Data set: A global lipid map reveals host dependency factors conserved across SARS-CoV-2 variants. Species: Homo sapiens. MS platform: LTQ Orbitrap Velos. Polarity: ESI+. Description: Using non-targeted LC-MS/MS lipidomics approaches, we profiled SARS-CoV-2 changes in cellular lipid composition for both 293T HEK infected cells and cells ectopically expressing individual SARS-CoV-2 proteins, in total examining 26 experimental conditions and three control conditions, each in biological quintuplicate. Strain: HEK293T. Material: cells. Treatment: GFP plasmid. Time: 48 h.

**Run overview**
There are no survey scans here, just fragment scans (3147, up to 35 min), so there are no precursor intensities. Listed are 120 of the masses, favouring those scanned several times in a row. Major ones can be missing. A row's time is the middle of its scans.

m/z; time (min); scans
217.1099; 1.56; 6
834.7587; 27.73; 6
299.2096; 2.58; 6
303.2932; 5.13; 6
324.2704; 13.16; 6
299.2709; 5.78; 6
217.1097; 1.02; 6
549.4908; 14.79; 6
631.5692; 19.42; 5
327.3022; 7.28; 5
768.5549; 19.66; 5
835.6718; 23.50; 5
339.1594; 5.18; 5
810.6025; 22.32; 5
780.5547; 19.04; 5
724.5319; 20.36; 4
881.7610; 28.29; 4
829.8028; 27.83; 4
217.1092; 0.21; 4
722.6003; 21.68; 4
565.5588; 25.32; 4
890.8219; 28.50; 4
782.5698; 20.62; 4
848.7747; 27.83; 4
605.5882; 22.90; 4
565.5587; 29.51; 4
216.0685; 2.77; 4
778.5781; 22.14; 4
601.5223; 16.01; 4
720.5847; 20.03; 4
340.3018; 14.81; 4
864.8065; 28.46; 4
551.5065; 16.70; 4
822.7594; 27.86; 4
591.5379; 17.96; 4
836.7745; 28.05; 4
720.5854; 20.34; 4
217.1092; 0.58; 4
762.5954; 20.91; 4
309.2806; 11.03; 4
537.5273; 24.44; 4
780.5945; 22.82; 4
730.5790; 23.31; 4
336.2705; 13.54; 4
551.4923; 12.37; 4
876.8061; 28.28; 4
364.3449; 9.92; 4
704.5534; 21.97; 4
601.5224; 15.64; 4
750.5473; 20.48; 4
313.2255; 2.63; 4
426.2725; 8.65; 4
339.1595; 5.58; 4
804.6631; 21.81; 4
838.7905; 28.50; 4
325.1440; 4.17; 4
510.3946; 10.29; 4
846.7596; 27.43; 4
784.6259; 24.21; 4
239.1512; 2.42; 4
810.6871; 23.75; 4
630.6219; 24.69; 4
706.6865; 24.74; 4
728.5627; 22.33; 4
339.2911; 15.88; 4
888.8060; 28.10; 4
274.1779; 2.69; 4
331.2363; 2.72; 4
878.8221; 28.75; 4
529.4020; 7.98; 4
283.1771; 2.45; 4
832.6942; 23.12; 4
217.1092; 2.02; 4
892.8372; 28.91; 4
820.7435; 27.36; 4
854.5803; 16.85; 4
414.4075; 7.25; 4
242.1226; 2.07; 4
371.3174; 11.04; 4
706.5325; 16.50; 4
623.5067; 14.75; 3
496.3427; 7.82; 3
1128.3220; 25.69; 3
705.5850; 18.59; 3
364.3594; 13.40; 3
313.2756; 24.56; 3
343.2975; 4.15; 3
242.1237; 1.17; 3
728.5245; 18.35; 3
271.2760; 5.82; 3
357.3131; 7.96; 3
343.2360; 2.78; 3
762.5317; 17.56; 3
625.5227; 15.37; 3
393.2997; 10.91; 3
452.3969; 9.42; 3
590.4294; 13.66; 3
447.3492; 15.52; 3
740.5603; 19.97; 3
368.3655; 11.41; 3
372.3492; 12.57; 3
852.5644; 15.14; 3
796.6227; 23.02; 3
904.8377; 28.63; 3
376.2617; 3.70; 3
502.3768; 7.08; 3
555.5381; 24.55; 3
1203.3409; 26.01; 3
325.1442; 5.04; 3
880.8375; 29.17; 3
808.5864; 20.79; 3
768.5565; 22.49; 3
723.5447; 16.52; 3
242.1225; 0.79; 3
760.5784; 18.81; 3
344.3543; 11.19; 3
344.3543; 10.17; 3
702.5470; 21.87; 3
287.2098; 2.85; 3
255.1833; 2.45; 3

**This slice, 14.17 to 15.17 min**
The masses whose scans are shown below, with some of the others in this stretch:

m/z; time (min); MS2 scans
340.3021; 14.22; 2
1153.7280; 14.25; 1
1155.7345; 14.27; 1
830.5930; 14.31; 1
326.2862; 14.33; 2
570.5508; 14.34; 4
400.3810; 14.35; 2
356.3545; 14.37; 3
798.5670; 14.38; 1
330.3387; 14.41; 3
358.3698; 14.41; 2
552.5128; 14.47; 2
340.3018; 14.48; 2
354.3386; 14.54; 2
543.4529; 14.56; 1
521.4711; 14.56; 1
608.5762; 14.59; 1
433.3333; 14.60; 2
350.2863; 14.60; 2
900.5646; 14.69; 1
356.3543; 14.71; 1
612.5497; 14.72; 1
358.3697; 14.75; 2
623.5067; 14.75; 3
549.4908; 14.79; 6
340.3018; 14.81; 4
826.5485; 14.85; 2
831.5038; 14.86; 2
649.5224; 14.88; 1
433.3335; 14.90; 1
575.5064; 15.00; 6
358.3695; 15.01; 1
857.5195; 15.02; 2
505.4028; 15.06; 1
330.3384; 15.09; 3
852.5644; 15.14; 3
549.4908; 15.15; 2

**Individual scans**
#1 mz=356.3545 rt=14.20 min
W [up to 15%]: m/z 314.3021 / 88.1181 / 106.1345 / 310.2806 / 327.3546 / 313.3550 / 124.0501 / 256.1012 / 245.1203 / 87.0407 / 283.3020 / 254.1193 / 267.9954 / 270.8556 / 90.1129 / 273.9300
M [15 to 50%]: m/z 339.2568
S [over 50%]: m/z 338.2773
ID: Ion formula C22H46NO2+; adduct and structure open. A better scan would help confirm this. Some main peaks are unassigned, so the spectrum may be mixed.

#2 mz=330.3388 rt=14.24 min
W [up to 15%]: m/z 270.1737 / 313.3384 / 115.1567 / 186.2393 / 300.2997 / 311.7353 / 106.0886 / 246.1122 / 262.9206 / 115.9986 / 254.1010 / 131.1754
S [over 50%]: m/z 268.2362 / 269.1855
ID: Best ion formula, uncertain: C20H44NO2+. A better scan would help confirm this. Some main peaks are unassigned, so the spectrum may be mixed.

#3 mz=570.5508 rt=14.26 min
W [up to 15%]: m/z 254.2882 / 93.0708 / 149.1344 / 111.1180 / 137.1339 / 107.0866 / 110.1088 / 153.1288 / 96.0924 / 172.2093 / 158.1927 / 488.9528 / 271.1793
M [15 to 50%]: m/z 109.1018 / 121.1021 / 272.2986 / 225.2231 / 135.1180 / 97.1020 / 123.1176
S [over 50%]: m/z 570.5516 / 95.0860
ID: Small ions: 153.1288 C10H17O+, 135.1180 C10H15+, 123.1176 C9H15+, 121.1021 C9H13+, 111.1180 C8H15+, 109.1018 C8H13+, 107.0866 C8H11+, 97.1020 C7H13+, 95.0860 C7H11+, 93.0708 C7H9+.

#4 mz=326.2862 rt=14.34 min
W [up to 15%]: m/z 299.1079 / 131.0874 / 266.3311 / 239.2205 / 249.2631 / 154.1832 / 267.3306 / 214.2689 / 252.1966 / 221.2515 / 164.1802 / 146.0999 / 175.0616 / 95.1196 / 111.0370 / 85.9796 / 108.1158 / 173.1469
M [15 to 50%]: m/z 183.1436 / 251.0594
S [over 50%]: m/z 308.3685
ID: Best ion formula, uncertain: C23H36N+. A better scan would help confirm this. Some main peaks are unassigned, so the spectrum may be mixed.

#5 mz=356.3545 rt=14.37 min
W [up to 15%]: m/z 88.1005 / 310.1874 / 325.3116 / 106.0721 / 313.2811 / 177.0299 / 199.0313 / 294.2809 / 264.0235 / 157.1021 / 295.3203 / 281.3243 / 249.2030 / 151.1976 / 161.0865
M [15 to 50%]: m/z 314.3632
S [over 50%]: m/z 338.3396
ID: Best ion formula, uncertain: C22H46NO2+.

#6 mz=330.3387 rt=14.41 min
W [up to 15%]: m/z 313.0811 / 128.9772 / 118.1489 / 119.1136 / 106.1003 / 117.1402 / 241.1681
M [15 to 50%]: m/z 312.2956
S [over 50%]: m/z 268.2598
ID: Best ion formula, uncertain: C20H44NO2+. Some main peaks are unassigned, so the spectrum may be mixed.

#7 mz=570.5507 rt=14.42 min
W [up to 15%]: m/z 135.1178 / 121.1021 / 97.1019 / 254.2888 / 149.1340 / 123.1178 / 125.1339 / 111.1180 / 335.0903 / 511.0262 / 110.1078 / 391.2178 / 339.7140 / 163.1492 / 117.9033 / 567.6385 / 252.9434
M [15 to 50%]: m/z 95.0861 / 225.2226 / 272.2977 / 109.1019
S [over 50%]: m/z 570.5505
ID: Small ions: 163.1492 C12H19+, 135.1178 C10H15+, 123.1178 C9H15+, 121.1021 C9H13+, 109.1019 C8H13+, 97.1019 C7H13+, 95.0861 C7H11+.

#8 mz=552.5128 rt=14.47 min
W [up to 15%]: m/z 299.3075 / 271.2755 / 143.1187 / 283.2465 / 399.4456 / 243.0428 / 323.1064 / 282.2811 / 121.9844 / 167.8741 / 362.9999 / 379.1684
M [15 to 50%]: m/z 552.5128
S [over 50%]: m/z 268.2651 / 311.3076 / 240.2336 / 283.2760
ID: Ranked ion formulas (unconfirmed): C33H66N3O3+, score 0.22.

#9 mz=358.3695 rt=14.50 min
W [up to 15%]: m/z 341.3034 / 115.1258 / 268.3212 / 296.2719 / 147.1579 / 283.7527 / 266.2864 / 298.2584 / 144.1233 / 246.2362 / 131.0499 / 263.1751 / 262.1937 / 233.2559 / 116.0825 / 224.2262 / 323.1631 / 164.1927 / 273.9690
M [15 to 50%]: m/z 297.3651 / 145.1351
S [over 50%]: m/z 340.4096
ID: Best ion formula, uncertain: C22H48NO2+. A better scan would help confirm this. Some main peaks are unassigned, so the spectrum may be mixed.

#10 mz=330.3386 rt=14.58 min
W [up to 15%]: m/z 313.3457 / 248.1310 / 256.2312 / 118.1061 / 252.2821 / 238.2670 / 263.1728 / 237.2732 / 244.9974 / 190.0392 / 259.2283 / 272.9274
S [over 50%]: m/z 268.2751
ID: Best ion formula, uncertain: C20H44NO2+.

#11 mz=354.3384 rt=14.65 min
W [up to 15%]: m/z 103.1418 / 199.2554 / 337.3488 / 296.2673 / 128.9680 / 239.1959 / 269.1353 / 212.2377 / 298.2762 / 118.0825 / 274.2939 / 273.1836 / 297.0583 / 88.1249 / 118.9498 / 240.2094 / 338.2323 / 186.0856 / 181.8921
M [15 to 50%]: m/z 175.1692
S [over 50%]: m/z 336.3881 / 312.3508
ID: Best ion formula, uncertain: C22H44NO2+. A better scan would help confirm this. Some main peaks are unassigned, so the spectrum may be mixed.

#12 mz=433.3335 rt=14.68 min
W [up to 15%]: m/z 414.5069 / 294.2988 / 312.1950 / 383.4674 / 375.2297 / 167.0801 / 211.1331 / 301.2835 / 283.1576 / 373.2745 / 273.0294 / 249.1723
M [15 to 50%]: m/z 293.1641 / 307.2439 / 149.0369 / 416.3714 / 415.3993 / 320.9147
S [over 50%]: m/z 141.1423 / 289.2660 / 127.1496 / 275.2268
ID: Best ion formula, uncertain: C27H45O4+. A better scan would help confirm this. Some main peaks are unassigned, so the spectrum may be mixed.

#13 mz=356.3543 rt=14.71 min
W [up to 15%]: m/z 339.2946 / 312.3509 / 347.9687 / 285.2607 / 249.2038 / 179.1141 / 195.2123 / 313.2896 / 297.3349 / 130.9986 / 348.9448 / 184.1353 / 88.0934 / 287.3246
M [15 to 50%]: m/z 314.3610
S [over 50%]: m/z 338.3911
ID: Ion formula C22H46NO2+; adduct and structure open. Some main peaks are unassigned, so the spectrum may be mixed.

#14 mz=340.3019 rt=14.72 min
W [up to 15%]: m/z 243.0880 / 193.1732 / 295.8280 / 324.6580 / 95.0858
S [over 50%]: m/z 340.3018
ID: Ion formula C24H38N+; adduct and structure open. A better scan would help confirm this.

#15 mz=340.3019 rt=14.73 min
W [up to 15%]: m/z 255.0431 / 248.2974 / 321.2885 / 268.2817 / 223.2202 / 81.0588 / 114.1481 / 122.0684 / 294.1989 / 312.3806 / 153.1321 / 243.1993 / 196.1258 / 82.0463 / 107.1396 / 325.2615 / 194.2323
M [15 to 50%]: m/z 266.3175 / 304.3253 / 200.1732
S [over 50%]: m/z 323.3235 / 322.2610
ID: Ion formula C24H38N+; adduct and structure open. A better scan would help confirm this. Some main peaks are unassigned, so the spectrum may be mixed.

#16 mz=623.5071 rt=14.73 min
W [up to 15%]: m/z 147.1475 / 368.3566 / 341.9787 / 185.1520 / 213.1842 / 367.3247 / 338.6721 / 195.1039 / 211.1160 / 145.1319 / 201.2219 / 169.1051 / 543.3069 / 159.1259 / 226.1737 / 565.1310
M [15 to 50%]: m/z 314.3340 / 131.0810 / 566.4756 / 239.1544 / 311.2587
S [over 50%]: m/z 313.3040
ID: Ion formula C41H67O4+; adduct and structure open. A better scan would help confirm this. Some main peaks are unassigned, so the spectrum may be mixed.

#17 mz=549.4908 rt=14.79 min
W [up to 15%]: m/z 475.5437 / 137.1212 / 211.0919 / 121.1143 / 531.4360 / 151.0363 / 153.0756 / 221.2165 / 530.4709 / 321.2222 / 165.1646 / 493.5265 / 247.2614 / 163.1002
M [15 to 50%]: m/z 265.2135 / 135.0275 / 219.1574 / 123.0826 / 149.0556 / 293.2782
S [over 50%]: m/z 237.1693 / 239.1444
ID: Ion formula C35H65O4+; adduct and structure open. A better scan would help confirm this. Some main peaks are unassigned, so the spectrum may be mixed.

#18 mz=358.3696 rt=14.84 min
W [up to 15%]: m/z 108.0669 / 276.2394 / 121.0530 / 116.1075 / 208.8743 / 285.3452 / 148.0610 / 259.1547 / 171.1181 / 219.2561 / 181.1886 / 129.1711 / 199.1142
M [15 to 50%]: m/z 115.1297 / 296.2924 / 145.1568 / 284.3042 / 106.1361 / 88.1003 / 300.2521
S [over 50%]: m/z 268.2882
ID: Best ion formula, uncertain: C22H48NO2+. A better scan would help confirm this.

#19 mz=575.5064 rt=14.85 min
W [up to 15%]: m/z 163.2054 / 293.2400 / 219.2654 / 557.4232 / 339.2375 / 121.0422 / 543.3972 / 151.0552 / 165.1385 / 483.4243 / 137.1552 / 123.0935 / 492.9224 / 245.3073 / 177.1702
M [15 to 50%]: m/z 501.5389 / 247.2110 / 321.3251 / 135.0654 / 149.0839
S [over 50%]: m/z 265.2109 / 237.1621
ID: Best ion formula, uncertain: C37H67O4+. A better scan would help confirm this. Some main peaks are unassigned, so the spectrum may be mixed.

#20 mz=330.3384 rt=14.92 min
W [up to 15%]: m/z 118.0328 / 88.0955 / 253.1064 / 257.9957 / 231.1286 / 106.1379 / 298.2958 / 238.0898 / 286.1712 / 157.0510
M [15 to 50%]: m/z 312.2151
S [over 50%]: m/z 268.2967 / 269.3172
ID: Best ion formula, uncertain: C20H44NO2+. Some main peaks are unassigned, so the spectrum may be mixed.

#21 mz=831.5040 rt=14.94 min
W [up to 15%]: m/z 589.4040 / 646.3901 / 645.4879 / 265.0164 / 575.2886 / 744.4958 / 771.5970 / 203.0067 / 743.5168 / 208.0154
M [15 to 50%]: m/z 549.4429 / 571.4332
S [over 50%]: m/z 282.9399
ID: Best ion formula, uncertain: C41H77NaO13P+. A better scan would help confirm this. Some main peaks are unassigned, so the spectrum may be mixed.

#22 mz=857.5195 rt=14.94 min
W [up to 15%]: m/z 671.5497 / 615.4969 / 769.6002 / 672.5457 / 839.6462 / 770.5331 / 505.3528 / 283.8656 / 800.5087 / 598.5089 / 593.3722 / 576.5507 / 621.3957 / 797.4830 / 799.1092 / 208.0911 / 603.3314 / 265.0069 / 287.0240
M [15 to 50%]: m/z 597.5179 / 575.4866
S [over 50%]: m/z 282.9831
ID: Best ion formula, uncertain: C43H79NaO13P+. A better scan would help confirm this.

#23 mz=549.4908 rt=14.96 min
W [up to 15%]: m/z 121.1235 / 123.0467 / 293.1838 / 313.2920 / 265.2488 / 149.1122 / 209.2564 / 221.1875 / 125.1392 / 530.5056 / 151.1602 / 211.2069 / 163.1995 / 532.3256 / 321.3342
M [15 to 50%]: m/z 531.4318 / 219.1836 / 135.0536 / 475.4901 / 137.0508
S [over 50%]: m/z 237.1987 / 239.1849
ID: Ion formula C35H65O4+; adduct and structure open. A better scan would help confirm this. Some main peaks are unassigned, so the spectrum may be mixed.

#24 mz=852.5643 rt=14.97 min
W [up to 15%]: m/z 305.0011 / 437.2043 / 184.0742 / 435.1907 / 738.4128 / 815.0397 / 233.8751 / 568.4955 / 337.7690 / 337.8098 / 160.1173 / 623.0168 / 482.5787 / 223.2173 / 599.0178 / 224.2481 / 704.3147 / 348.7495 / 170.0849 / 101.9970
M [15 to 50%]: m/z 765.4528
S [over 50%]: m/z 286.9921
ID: Best ion formula, uncertain: C43H83NO13P+. Another ion of the same compound would help confirm this.
Peak assignments:
286.9921 C9H5NO10+•

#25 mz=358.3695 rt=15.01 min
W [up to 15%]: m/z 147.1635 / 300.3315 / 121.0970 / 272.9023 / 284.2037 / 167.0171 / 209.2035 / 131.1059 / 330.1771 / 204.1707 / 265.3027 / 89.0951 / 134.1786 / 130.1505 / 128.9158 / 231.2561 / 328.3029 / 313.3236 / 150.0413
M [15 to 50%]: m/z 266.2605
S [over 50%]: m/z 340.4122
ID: Best ion formula, uncertain: C22H48NO2+. Some main peaks are unassigned, so the spectrum may be mixed.

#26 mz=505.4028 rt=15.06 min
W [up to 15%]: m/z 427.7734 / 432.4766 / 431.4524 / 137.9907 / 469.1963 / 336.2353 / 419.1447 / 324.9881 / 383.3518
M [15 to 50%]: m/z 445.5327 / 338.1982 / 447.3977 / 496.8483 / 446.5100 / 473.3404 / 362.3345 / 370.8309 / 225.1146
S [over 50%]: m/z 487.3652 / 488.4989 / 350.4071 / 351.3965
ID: Best ion formula, uncertain: C30H53N2O4+. A better scan would help confirm this. Some main peaks are unassigned, so the spectrum may be mixed.

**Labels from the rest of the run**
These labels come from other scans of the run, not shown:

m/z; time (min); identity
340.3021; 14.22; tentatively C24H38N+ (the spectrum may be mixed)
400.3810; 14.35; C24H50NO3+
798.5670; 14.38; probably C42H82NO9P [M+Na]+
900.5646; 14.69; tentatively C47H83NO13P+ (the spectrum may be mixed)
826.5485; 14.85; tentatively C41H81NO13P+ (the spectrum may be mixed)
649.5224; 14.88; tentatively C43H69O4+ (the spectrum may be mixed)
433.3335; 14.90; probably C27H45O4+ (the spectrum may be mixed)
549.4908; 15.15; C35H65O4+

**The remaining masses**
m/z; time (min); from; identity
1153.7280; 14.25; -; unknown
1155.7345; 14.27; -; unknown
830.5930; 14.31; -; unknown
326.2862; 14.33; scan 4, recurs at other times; tentatively C23H36N+ (the spectrum may be mixed) (perhaps background, or a peak's tail)
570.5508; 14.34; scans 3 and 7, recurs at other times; unknown (perhaps background, or a peak's tail)
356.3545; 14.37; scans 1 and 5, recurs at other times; probably C22H46NO2+ (the spectrum may be mixed) (perhaps background, or a peak's tail)
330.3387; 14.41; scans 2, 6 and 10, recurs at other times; tentatively C20H44NO2+ (the spectrum may be mixed) (perhaps background, or a peak's tail)
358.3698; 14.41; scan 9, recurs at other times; tentatively C22H48NO2+ (the spectrum may be mixed) (perhaps background, or a peak's tail)
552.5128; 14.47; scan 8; unknown
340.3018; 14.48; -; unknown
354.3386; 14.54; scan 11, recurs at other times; tentatively C22H44NO2+ (the spectrum may be mixed) (perhaps background, or a peak's tail)
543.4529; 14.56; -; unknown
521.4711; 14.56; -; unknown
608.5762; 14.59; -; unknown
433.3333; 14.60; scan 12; tentatively C27H45O4+ (the spectrum may be mixed)
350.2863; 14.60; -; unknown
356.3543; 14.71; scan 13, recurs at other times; probably C22H46NO2+ (the spectrum may be mixed) (perhaps background, or a peak's tail)
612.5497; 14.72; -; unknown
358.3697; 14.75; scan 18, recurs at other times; tentatively C22H48NO2+ (perhaps background, or a peak's tail)
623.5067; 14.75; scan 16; probably C41H67O4+ (the spectrum may be mixed)
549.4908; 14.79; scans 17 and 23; probably C35H65O4+ (the spectrum may be mixed)
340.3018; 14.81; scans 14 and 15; probably C24H38N+
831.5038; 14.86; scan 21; tentatively C41H77NaO13P+ (the spectrum may be mixed)
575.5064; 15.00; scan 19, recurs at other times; tentatively C37H67O4+ (the spectrum may be mixed) (perhaps background, or a peak's tail)
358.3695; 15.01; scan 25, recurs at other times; tentatively C22H48NO2+ (the spectrum may be mixed) (perhaps background, or a peak's tail)
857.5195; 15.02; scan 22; tentatively C43H79NaO13P+
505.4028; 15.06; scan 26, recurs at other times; tentatively C30H53N2O4+ (the spectrum may be mixed) (perhaps background, or a peak's tail)
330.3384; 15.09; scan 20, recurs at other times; tentatively C20H44NO2+ (the spectrum may be mixed) (perhaps background, or a peak's tail)
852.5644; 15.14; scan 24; tentatively C43H83NO13P+